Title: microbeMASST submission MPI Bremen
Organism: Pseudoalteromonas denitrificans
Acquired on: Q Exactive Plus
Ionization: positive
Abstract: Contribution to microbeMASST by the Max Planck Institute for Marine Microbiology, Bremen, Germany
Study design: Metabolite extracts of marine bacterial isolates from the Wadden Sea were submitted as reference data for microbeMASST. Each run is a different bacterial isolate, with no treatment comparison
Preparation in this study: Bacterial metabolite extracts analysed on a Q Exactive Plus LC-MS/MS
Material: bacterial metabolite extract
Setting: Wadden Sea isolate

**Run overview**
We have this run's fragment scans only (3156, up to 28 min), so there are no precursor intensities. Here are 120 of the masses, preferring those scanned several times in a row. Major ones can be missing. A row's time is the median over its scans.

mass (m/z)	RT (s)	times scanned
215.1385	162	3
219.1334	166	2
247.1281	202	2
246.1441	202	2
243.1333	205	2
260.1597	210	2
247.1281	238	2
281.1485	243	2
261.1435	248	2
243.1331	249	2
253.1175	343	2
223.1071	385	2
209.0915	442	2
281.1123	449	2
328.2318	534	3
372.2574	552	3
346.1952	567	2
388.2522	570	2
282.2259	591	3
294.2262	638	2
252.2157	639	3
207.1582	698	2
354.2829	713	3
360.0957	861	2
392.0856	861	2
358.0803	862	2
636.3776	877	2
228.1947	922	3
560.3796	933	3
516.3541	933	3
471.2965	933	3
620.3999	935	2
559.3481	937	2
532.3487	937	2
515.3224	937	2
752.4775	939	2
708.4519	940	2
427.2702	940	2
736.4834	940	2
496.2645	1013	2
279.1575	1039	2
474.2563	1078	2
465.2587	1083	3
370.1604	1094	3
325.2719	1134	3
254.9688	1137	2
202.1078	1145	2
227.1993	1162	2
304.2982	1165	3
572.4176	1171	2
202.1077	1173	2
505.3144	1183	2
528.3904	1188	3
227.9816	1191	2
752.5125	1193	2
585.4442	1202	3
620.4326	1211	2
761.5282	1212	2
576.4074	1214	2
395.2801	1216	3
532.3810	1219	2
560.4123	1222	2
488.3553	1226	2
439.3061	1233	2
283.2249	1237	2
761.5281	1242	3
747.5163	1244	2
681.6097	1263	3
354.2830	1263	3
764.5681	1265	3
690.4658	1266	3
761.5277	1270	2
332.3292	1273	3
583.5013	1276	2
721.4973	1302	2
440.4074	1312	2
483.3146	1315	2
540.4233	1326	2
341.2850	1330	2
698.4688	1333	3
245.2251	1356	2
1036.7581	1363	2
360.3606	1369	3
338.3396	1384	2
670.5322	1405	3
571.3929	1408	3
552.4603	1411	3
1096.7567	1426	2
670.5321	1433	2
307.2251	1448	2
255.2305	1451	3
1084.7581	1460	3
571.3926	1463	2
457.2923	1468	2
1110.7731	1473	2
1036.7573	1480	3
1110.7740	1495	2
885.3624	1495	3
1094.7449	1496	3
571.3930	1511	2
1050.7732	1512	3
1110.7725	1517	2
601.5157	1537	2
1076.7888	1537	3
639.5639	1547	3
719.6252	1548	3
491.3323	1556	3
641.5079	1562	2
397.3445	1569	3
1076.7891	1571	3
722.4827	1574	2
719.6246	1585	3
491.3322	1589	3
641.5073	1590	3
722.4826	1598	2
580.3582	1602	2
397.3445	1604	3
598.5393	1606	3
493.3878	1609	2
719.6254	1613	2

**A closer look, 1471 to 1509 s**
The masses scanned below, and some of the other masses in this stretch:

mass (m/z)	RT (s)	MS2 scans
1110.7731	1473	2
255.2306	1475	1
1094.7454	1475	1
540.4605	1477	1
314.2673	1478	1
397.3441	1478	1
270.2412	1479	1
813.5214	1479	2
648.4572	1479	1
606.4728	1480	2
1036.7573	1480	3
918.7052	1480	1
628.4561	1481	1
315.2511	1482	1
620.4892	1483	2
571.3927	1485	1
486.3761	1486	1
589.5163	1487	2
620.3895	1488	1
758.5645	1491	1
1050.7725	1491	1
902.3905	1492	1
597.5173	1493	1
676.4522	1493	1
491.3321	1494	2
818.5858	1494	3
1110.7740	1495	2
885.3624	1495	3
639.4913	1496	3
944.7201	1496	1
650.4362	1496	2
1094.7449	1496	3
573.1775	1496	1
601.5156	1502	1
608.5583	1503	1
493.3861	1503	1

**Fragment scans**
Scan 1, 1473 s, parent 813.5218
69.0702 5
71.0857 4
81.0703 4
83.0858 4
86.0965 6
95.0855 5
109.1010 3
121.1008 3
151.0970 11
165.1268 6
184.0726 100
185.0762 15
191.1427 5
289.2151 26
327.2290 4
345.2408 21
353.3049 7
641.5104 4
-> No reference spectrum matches. No formula scored well. By mass alone: 95.0855 C7H11+, 86.0965 C5H12N+, 69.0702 C5H9+.

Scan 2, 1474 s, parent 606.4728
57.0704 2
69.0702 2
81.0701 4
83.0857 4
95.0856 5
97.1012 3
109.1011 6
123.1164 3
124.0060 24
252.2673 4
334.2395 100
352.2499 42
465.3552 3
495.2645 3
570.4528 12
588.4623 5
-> Ion C33H68NO6S+, likely [M+H]+ of C33H67NO6S; structure open. (p = 0.86). Class: Fatty Acyls.
Chance of each structure for C33H67NO6S [M+H]+:
CC(C)CCCCCCCCCCCC(O)C(=O)NC(CS(=O)(=O)O)C(O)CCCCCCCCCCCC(C)C (in silico): 7%
CCCCCCCCCCCCCCC(O)C(=O)NC(CS(=O)(=O)O)C(O)CCCCCCCCCCCCCC: 4%
other: 89%
Peak formulas, by exact mass:
588.4623 C33H66NO5S+ (loss of H2O)
570.4528 C33H64NO4S+ (loss of 2 H2O)
352.2499 C17H38NO4S+
334.2395 C17H36NO3S+
124.0060 C2H6NO3S+
109.1011 C8H13+
95.0856 C7H11+

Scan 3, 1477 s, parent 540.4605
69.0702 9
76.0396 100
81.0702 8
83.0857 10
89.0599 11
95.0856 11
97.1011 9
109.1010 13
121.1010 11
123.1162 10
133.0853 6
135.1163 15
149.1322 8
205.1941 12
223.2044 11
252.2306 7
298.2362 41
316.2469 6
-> [M+H]+ of C32H61NO5; a weak lead is CC(C)CCCCCCCCCCCC(=O)OC(CCCCCCCCCC(C)C)CC(=O)NCC(=O)O or something close to it. (p = 0.52).
Chance of each structure for C32H61NO5 [M+H]+:
CC(C)CCCCCCCCCCCC(=O)OC(CCCCCCCCCC(C)C)CC(=O)NCC(=O)O: 36%
2-(8-pentadecanoyloxypentadecanoylamino)acetic acid, CCCCCCCCCCCCCCC(=O)OC(CCCCCCC)CCCCCCC(=O)NCC(=O)O: 6%
CC(C)CCCCCCCCCCC(=O)OC(CCCCCCCCCCC(C)C)CC(=O)NCC(=O)O: 4%
other: 54%
Peak formulas, by exact mass:
316.2469 C17H34NO4+
298.2362 C17H32NO3+
252.2306 C16H30NO+
223.2044 C15H27O+
205.1941 C15H25+
149.1322 C11H17+
135.1163 C10H15+
123.1162 C9H15+
121.1010 C9H13+
109.1010 C8H13+
97.1011 C7H13+
95.0856 C7H11+
83.0857 C6H11+
81.0702 C6H9+
76.0396 C2H6NO2+
69.0702 C5H9+

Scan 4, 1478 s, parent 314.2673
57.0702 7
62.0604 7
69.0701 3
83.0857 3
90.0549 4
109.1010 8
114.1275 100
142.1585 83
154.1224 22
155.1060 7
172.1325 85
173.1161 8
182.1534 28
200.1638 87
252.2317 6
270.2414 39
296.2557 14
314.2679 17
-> Ion formula probably C18H36NO3+. (p = 0.81).
Peak formulas, by exact mass:
314.2679 C18H36NO3+ (precursor)
270.2414 C16H32NO2+ (loss of C2H4O)
252.2317 C16H30NO+ (loss of C2H6O2)
200.1638 C11H22NO2+ (loss of C7H14O)
182.1534 C11H20NO+ (loss of C7H16O2)
173.1161 C9H17O3+ (loss of C9H19N)
172.1325 C9H18NO2+ (loss of C9H18O)
155.1060 C9H15O2+ (loss of C9H21NO)
154.1224 C9H16NO+ (loss of C9H20O2)
142.1585 C9H20N+ (loss of C9H16O3)
114.1275 C7H16N+
109.1010 C8H13+
62.0604 C2H8NO+
57.0702 C4H9+

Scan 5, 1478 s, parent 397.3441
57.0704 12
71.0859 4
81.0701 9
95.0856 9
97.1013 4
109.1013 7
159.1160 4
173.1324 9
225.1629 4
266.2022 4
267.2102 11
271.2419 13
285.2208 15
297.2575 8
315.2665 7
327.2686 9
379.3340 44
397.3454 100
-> The ion is C28H45O+. (p = 1.00).
Peak formulas, by exact mass:
397.3454 C28H45O+ (precursor)
379.3340 C28H43+ (loss of H2O)
327.2686 C23H35O+ (loss of C5H10)
315.2665 C22H35O+ (loss of C6H10)
297.2575 C22H33+ (loss of C6H12O)
285.2208 C20H29O+ (loss of C8H16)
271.2419 C20H31+ (loss of C8H14O)
267.2102 C20H27+ (loss of C8H18O)
225.1629 C17H21+ (loss of C11H24O)
173.1324 C13H17+
159.1160 C12H15+
109.1013 C8H13+
97.1013 C7H13+
95.0856 C7H11+
81.0701 C6H9+
71.0859 C5H11+
57.0704 C4H9+

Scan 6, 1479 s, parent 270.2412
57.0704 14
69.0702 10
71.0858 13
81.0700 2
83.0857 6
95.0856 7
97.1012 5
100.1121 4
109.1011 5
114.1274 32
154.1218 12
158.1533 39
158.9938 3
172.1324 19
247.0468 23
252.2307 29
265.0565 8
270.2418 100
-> The ion is C16H32NO2+. (p = 0.99).
Peak formulas, by exact mass:
270.2418 C16H32NO2+ (precursor)
252.2307 C16H30NO+ (loss of H2O)
172.1324 C9H18NO2+ (loss of C7H14)
158.1533 C9H20NO+ (loss of C7H12O)
154.1218 C9H16NO+ (loss of C7H16O)
114.1274 C7H16N+ (loss of C9H16O2)
109.1011 C8H13+ (loss of C8H19NO2)
100.1121 C6H14N+ (loss of C10H18O2)
97.1012 C7H13+ (loss of C9H19NO2)
95.0856 C7H11+ (loss of C9H21NO2)
83.0857 C6H11+ (loss of C10H21NO2)
81.0700 C6H9+ (loss of C10H23NO2)
71.0858 C5H11+ (loss of C11H21NO2)
69.0702 C5H9+
57.0704 C4H9+

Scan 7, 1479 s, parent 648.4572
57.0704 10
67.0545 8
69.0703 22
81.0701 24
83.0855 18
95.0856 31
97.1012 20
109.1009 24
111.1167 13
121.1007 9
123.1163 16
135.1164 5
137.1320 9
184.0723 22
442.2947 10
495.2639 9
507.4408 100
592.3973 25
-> The ion is C34H67NO8P+. (p = 1.00).
Peak formulas, by exact mass:
592.3973 C30H59NO8P+ (loss of C4H8)
507.4408 C32H59O4+ (loss of C2H8NO4P)
184.0723 C5H15NO4P+
137.1320 C10H17+
135.1164 C10H15+
123.1163 C9H15+
121.1007 C9H13+
111.1167 C8H15+
109.1009 C8H13+
97.1012 C7H13+
95.0856 C7H11+
83.0855 C6H11+
81.0701 C6H9+
69.0703 C5H9+
67.0545 C5H7+
57.0704 C4H9+

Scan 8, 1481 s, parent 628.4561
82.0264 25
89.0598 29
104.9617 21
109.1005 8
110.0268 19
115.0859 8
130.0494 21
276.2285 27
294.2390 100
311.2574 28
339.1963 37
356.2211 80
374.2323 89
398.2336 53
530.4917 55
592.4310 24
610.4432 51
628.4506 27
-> Ion C33H67NNaO6S+, likely [M+Na]+ of C33H67NO6S; structure open. (p = 0.78). Class: Fatty Acyls. This ion alone may not settle the call.
Peak formulas, by exact mass:
628.4506 C33H67NNaO6S+ (precursor)
530.4917 C33H65NNaO2+ (loss of H2O4S)
398.2336 C19H37NNaO4S+
374.2323 C17H37NNaO4S+
356.2211 C17H35NNaO3S+
311.2574 C19H35O3+
294.2390 C16H33NNaO2+
276.2285 C16H31NNaO+
130.0494 C5H8NO3+
110.0268 C2H8NO2S+
109.1005 C8H13+
104.9617 H2NaO3S+
82.0264 C2H5NNaO+

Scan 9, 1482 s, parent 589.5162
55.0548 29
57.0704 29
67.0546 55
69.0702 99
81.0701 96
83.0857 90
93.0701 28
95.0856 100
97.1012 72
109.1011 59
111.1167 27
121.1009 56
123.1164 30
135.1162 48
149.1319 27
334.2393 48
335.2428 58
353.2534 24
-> Ion C38H69O4+, likely [M+H-H2O]+ of C38H70O5; structure open. (p = 0.87).
Peak formulas, by exact mass:
149.1319 C11H17+
135.1162 C10H15+
123.1164 C9H15+
121.1009 C9H13+
111.1167 C8H15+
109.1011 C8H13+
97.1012 C7H13+
95.0856 C7H11+
93.0701 C7H9+
83.0857 C6H11+
81.0701 C6H9+
69.0702 C5H9+
67.0546 C5H7+
57.0704 C4H9+
55.0548 C4H7+

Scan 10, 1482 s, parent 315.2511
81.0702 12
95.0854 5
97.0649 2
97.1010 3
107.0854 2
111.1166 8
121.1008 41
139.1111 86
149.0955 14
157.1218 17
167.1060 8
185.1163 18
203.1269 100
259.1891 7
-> [M+H]+ of Dibutyl sebacate (C18H34O4); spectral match. C(=O)(CCCCCCCCC(=O)OCCCC)OCCCC Regioisomers cannot be ruled out by MS2.
Peak formulas, by exact mass:
259.1891 C14H27O4+ from *OC(=O)CCCCCCCCC(=O)OCCCC
203.1269 C10H19O4+ (loss of C8H16)
185.1163 C10H17O3+ (loss of C8H18O)
167.1060 C10H15O2+
157.1218 C9H17O2+ from *CCCCC(=O)OCCCC
149.0955 C10H13O+
139.1111 C9H15O+ (loss of C9H20O3)
121.1008 C9H13+
111.1166 C8H15+
107.0854 C8H11+
97.1010 C7H13+
97.0649 C6H9O+
95.0854 C7H11+
81.0702 C6H9+

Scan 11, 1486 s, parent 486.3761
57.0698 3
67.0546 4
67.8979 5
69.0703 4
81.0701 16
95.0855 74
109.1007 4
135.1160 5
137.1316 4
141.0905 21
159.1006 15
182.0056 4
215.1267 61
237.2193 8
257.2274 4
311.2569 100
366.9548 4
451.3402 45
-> Ion C27H52NO6+, likely [M+NH4]+ of C27H48O6; structure open. (p = 0.97).
Peak formulas, by exact mass:
451.3402 C27H47O5+ (loss of H2O + NH3)
311.2569 C19H35O3+ (loss of C8H17NO3)
215.1267 C11H19O4+
159.1006 C8H15O3+
141.0905 C8H13O2+
137.1316 C10H17+
135.1160 C10H15+
95.0855 C7H11+
81.0701 C6H9+
69.0703 C5H9+
67.0546 C5H7+

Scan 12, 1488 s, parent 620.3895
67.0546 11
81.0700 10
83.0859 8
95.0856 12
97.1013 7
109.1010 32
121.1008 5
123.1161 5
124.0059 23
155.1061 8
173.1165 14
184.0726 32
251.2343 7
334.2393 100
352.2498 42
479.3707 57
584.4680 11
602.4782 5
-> The ion is C31H59NO9P+. A better scan would help confirm this.

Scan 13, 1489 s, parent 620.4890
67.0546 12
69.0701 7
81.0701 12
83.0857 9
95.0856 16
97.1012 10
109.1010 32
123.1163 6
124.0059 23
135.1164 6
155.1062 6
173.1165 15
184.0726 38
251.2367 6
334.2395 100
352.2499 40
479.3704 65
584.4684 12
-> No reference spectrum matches. Candidate ion formulas, none certain: C34H70NO6S+, score 0.45. Neutral losses: 2 H2O to 584.4684. By mass alone: 135.1164 C10H15+, 123.1163 C9H15+, 109.1010 C8H13+, 97.1012 C7H13+, 95.0856 C7H11+, 83.0857 C6H11+, 81.0701 C6H9+, 69.0701 C5H9+, 67.0546 C5H7+.

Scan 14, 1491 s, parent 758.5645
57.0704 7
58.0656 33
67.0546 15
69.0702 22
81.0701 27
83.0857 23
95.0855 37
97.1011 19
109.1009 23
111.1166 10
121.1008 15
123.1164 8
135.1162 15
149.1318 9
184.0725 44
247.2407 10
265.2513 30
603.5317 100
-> Ion C42H81NO8P+, likely [M+H]+ of C42H80NO8P; structure open. (p = 0.98). Class: Glycerophospholipids.
Peak formulas, by exact mass:
603.5317 C39H71O4+ (loss of C3H10NO4P)
265.2513 C18H33O+
247.2407 C18H31+
184.0725 C5H15NO4P+
149.1318 C11H17+
135.1162 C10H15+
123.1164 C9H15+
121.1008 C9H13+
111.1166 C8H15+
109.1009 C8H13+
97.1011 C7H13+
95.0855 C7H11+
83.0857 C6H11+
81.0701 C6H9+
69.0702 C5H9+
67.0546 C5H7+
58.0656 C3H8N+
57.0704 C4H9+

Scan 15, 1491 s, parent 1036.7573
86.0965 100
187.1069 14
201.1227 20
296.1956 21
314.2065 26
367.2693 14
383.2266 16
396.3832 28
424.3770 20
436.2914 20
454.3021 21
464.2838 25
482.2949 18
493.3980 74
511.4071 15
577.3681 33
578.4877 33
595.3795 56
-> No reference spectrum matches. No formula scored well. By mass alone: 86.0965 C5H12N+.

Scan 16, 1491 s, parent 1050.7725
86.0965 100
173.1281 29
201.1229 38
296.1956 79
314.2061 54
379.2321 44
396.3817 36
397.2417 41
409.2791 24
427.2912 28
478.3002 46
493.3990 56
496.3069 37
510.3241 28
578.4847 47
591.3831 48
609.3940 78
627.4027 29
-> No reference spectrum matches. No formula scored well. By mass alone: 86.0965 C5H12N+.

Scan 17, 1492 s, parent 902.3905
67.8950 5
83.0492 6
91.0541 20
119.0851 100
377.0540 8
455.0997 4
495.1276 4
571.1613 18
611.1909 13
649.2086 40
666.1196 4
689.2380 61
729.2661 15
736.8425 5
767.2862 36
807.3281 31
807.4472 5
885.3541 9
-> Ion formula probably C53H62NO8P2+. This ion alone may not settle the call. (p = 0.66).
Peak formulas, by exact mass:
767.2862 C44H49O8P2+ (loss of C9H13N)
611.1909 C39H33O3P2+
377.0540 C14H19O8P2+
119.0851 C9H11+
91.0541 C7H7+
83.0492 C5H7O+

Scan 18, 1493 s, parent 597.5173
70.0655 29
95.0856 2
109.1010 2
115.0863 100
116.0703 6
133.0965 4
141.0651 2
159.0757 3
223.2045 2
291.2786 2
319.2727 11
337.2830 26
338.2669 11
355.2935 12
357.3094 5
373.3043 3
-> Ion C35H69N2O5+, likely [M+H]+ of C35H68N2O5; structure open. (p = 0.99).
Chance of each structure for C35H68N2O5 [M+H]+:
CCCCCCCCCCCCC(CC(=O)NC(CCCN)C(=O)O)OC(=O)CCCCCCCCCCCC(C)C (in silico): 10%
CC(C)CCCCCCCCCCCC(=O)OC(CCCCCCCCCC(C)C)CC(=O)NC(CCCN)C(=O)O (in silico): 5%
CCCCCCCCCCCCCCC(=O)OC(CCCCCCC)CCCCCCC(=O)NC(CCCN)C(=O)O: 3%
5-amino-2-(9-undecanoyloxynonadecanoylamino)pentanoic acid, CCCCCCCCCCC(=O)OC(CCCCCCCCCC)CCCCCCCC(=O)NC(CCCN)C(=O)O: 3%
other: 79%
Peak formulas, by exact mass:
357.3094 C20H41N2O3+
355.2935 C20H39N2O3+
338.2669 C20H36NO3+
337.2830 C20H37N2O2+
319.2727 C20H35N2O+
116.0703 C5H10NO2+
115.0863 C5H11N2O+
70.0655 C4H8N+

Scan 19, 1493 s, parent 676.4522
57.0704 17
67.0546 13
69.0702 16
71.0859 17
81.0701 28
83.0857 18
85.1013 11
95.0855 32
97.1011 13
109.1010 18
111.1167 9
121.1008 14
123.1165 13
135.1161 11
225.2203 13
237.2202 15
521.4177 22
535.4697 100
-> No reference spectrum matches. Candidate ion formulas, none certain: C35H67NO9P+, score 0.54. Assuming C35H67NO9P+: peaks explained: 535.4697 C34H63O4+, 521.4177 C32H57O5+, 237.2202 C16H29O+, 225.2203 C15H29O+, 135.1161 C10H15+, 123.1165 C9H15+, 121.1008 C9H13+, 111.1167 C8H15+, 109.1010 C8H13+, 97.1011 C7H13+, 95.0855 C7H11+, 85.1013 C6H13+, 83.0857 C6H11+, 81.0701 C6H9+, 71.0859 C5H11+, 69.0702 C5H9+, 67.0546 C5H7+, 57.0704 C4H9+.

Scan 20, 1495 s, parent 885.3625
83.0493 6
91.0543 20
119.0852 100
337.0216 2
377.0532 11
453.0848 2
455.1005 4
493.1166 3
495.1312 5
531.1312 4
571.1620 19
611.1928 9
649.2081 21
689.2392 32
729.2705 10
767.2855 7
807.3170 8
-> [M+H]+ of C53H58O8P2; best candidate, uncertain: CC(C)(c1ccccc1)c1ccc(OP2(=O)OCC3(CO2)COP(=O)(Oc2ccc(C(C)(C)c4ccccc4)cc2C(C)(C)c2ccccc2)OC3)c(C(C)(C)c2ccccc2)c1. (p = 0.58).
Chance of each structure for C53H58O8P2 [M+H]+:
CC(C)(c1ccccc1)c1ccc(OP2(=O)OCC3(CO2)COP(=O)(Oc2ccc(C(C)(C)c4ccccc4)cc2C(C)(C)c2ccccc2)OC3)c(C(C)(C)c2ccccc2)c1: 58%
other: 42%
Peak formulas, by exact mass:
807.3170 C47H53O8P2+ (loss of C6H6)
729.2705 C41H47O8P2+ (loss of C12H12)
689.2392 C38H43O8P2+ (loss of C15H16)
649.2081 C35H39O8P2+
611.1928 C32H37O8P2+
571.1620 C29H33O8P2+
531.1312 C26H29O8P2+
495.1312 C23H29O8P2+
377.0532 C14H19O8P2+
119.0852 C9H11+
91.0543 C7H7+
83.0493 C5H7O+

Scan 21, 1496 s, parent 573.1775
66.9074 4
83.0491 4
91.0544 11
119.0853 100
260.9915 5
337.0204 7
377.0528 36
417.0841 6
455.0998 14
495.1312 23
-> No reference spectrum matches. No formula scored well. Neutral losses: C6H6 to 495.1312. By mass alone: 119.0853 C9H11+, 91.0544 C7H7+.

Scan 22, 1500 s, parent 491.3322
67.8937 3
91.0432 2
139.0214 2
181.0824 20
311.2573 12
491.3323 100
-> Ion formula probably C27H48NaO6+.
Peak formulas, by exact mass:
491.3323 C27H48NaO6+ (precursor)
311.2573 C19H35O3+ (loss of C8H13NaO3)
181.0824 C8H14NaO3+

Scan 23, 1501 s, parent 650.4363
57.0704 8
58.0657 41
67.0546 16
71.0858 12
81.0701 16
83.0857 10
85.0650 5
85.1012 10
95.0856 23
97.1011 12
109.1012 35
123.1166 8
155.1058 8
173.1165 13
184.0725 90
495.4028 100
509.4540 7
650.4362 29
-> [M+H]+ of C33H64NO9P; a weak lead is CCCCCCCCCCCCCCCC(=O)OC(COC(=O)CCCCC)COP(=O)(O)OCCNC(=O)CCCCC or something close to it. (p = 0.51).
Peak formulas, by exact mass:
650.4362 C33H65NO9P+ (precursor)
509.4540 C32H61O4+ (loss of CH4NO5P)
495.4028 C30H55O5+ (loss of C3H10NO4P)
184.0725 C5H15NO4P+
173.1165 C9H17O3+
155.1058 C9H15O2+
123.1166 C9H15+
109.1012 C8H13+
97.1011 C7H13+
95.0856 C7H11+
85.1012 C6H13+
85.0650 C5H9O+
83.0857 C6H11+
81.0701 C6H9+
71.0858 C5H11+
67.0546 C5H7+
58.0657 C3H8N+
57.0704 C4H9+

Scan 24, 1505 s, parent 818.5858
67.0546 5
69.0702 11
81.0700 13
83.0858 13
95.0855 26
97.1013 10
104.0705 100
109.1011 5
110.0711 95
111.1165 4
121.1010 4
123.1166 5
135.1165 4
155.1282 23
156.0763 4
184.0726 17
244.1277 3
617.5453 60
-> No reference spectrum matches. No formula scored well. By mass alone: 155.1282 C7H15N4+, 123.1166 C9H15+, 110.0711 C5H8N3+, 109.1011 C8H13+, 104.0705 C4H10NO2+, 97.1013 C7H13+, 95.0855 C7H11+, 83.0858 C6H11+, 81.0700 C6H9+, 69.0702 C5H9+.

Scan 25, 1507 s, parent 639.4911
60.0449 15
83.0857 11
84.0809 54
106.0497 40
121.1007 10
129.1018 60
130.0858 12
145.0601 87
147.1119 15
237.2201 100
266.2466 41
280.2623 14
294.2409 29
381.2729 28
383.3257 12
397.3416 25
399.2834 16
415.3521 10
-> Ion C36H67N2O7+, likely [M+H]+ of C36H66N2O7; structure open. (p = 0.99).
Chance of each structure for C36H66N2O7 [M+H]+:
CC(C)CCCCCCCC=CCCC(=O)OC(CCCCCCCCCCC(C)C)CC(=O)NCC(=O)NC(CO)C(=O)O: 21%
CCCCCC=CCCCCCCCC(=O)OC(CCCCCCCC)CCCCCCC(=O)NCC(=O)NC(CO)C(=O)O: 14%
CCCCCCC=CCCCCCCCC(=O)OC(CCCCCCC)CCCCCCC(=O)NCC(=O)NC(CO)C(=O)O: 4%
other: 61%
Peak formulas, by exact mass:
415.3521 C23H47N2O4+
399.2834 C21H39N2O5+
397.3416 C23H45N2O3+
383.3257 C22H43N2O3+
381.2729 C21H37N2O4+
294.2409 C18H32NO2+
280.2623 C18H34NO+
266.2466 C17H32NO+
237.2201 C16H29O+
147.1119 C6H15N2O2+
145.0601 C5H9N2O3+
130.0858 C6H12NO2+
129.1018 C6H13N2O+
121.1007 C9H13+
106.0497 C3H8NO3+
84.0809 C5H10N+
83.0857 C6H11+
60.0449 C2H6NO+

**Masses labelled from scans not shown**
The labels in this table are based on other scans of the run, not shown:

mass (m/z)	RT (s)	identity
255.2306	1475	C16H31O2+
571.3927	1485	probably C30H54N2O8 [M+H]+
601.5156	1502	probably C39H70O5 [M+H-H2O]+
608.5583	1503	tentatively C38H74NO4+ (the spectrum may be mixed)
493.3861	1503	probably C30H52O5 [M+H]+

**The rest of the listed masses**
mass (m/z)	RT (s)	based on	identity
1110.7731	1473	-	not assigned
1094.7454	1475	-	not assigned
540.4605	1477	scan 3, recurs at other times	tentatively CC(C)CCCCCCCCCCCC(=O)OC(CCCCCCCCCC(C)C)CC(=O)NCC(=O)O or an isomer, C32H61NO5 [M+H]+ (perhaps background, or a peak's tail)
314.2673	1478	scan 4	tentatively C18H36NO3+
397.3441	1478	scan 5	C28H45O+
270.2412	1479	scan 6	C16H32NO2+
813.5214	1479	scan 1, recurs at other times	not assigned (perhaps background, or a peak's tail)
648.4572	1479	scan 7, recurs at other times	C34H67NO8P+ (perhaps background, or a peak's tail)
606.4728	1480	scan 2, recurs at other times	probably C33H67NO6S [M+H]+ (perhaps background, or a peak's tail)
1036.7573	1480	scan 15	not assigned
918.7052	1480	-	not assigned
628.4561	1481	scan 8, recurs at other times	probably C33H67NO6S [M+Na]+ (perhaps background, or a peak's tail)
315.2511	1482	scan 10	putatively Dibutyl sebacate, C18H34O4 [M+H]+, usually a lab contaminant
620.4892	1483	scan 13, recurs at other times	not assigned (perhaps background, or a peak's tail)
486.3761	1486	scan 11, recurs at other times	probably C27H48O6 [M+NH4]+ (perhaps background, or a peak's tail)
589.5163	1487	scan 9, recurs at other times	probably C38H70O5 [M+H-H2O]+ (perhaps background, or a peak's tail)
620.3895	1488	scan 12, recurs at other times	probably C31H59NO9P+ (perhaps background, or a peak's tail)
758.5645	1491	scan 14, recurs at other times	probably C42H80NO8P [M+H]+ (perhaps background, or a peak's tail)
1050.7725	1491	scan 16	not assigned
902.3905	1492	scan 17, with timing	probably [M+NH4]+ of the molecule that gives 885.3624 (C53H58O8P2), usually a lab contaminant
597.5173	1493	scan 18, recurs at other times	probably C35H68N2O5 [M+H]+ (perhaps background, or a peak's tail)
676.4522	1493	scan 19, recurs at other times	not assigned (perhaps background, or a peak's tail)
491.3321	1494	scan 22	tentatively C27H48NaO6+
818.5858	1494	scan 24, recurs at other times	not assigned (perhaps background, or a peak's tail)
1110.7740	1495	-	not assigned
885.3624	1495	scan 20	tentatively CC(C)(c1ccccc1)c1ccc(OP2(=O)OCC3(CO2)COP(=O)(Oc2ccc(C(C)(C)c4ccccc4)cc2C(C)(C)c2ccccc2)OC3)c(C(C)(C)c2ccccc2)c1, C53H58O8P2 [M+H]+, usually a lab contaminant
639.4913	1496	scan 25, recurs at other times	probably C36H66N2O7 [M+H]+ (perhaps background, or a peak's tail)
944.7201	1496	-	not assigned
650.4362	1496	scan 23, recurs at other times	tentatively CCCCCCCCCCCCCCCC(=O)OC(COC(=O)CCCCC)COP(=O)(O)OCCNC(=O)CCCCC or an isomer, C33H64NO9P [M+H]+ (perhaps background, or a peak's tail)
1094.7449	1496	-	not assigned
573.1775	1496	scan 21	not assigned

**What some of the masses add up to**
- At 1495 s, 2 masses probably come from one molecule, tentatively CC(C)(c1ccccc1)c1ccc(OP2(=O)OCC3(CO2)COP(=O)(Oc2ccc(C(C)(C)c4ccccc4)cc2C(C)(C)c2ccccc2)OC3)c(C(C)(C)c2ccccc2)c1 (C53H58O8P2), usually a lab contaminant: 885.3624 [M+H]+ and 902.3905 [M+NH4]+.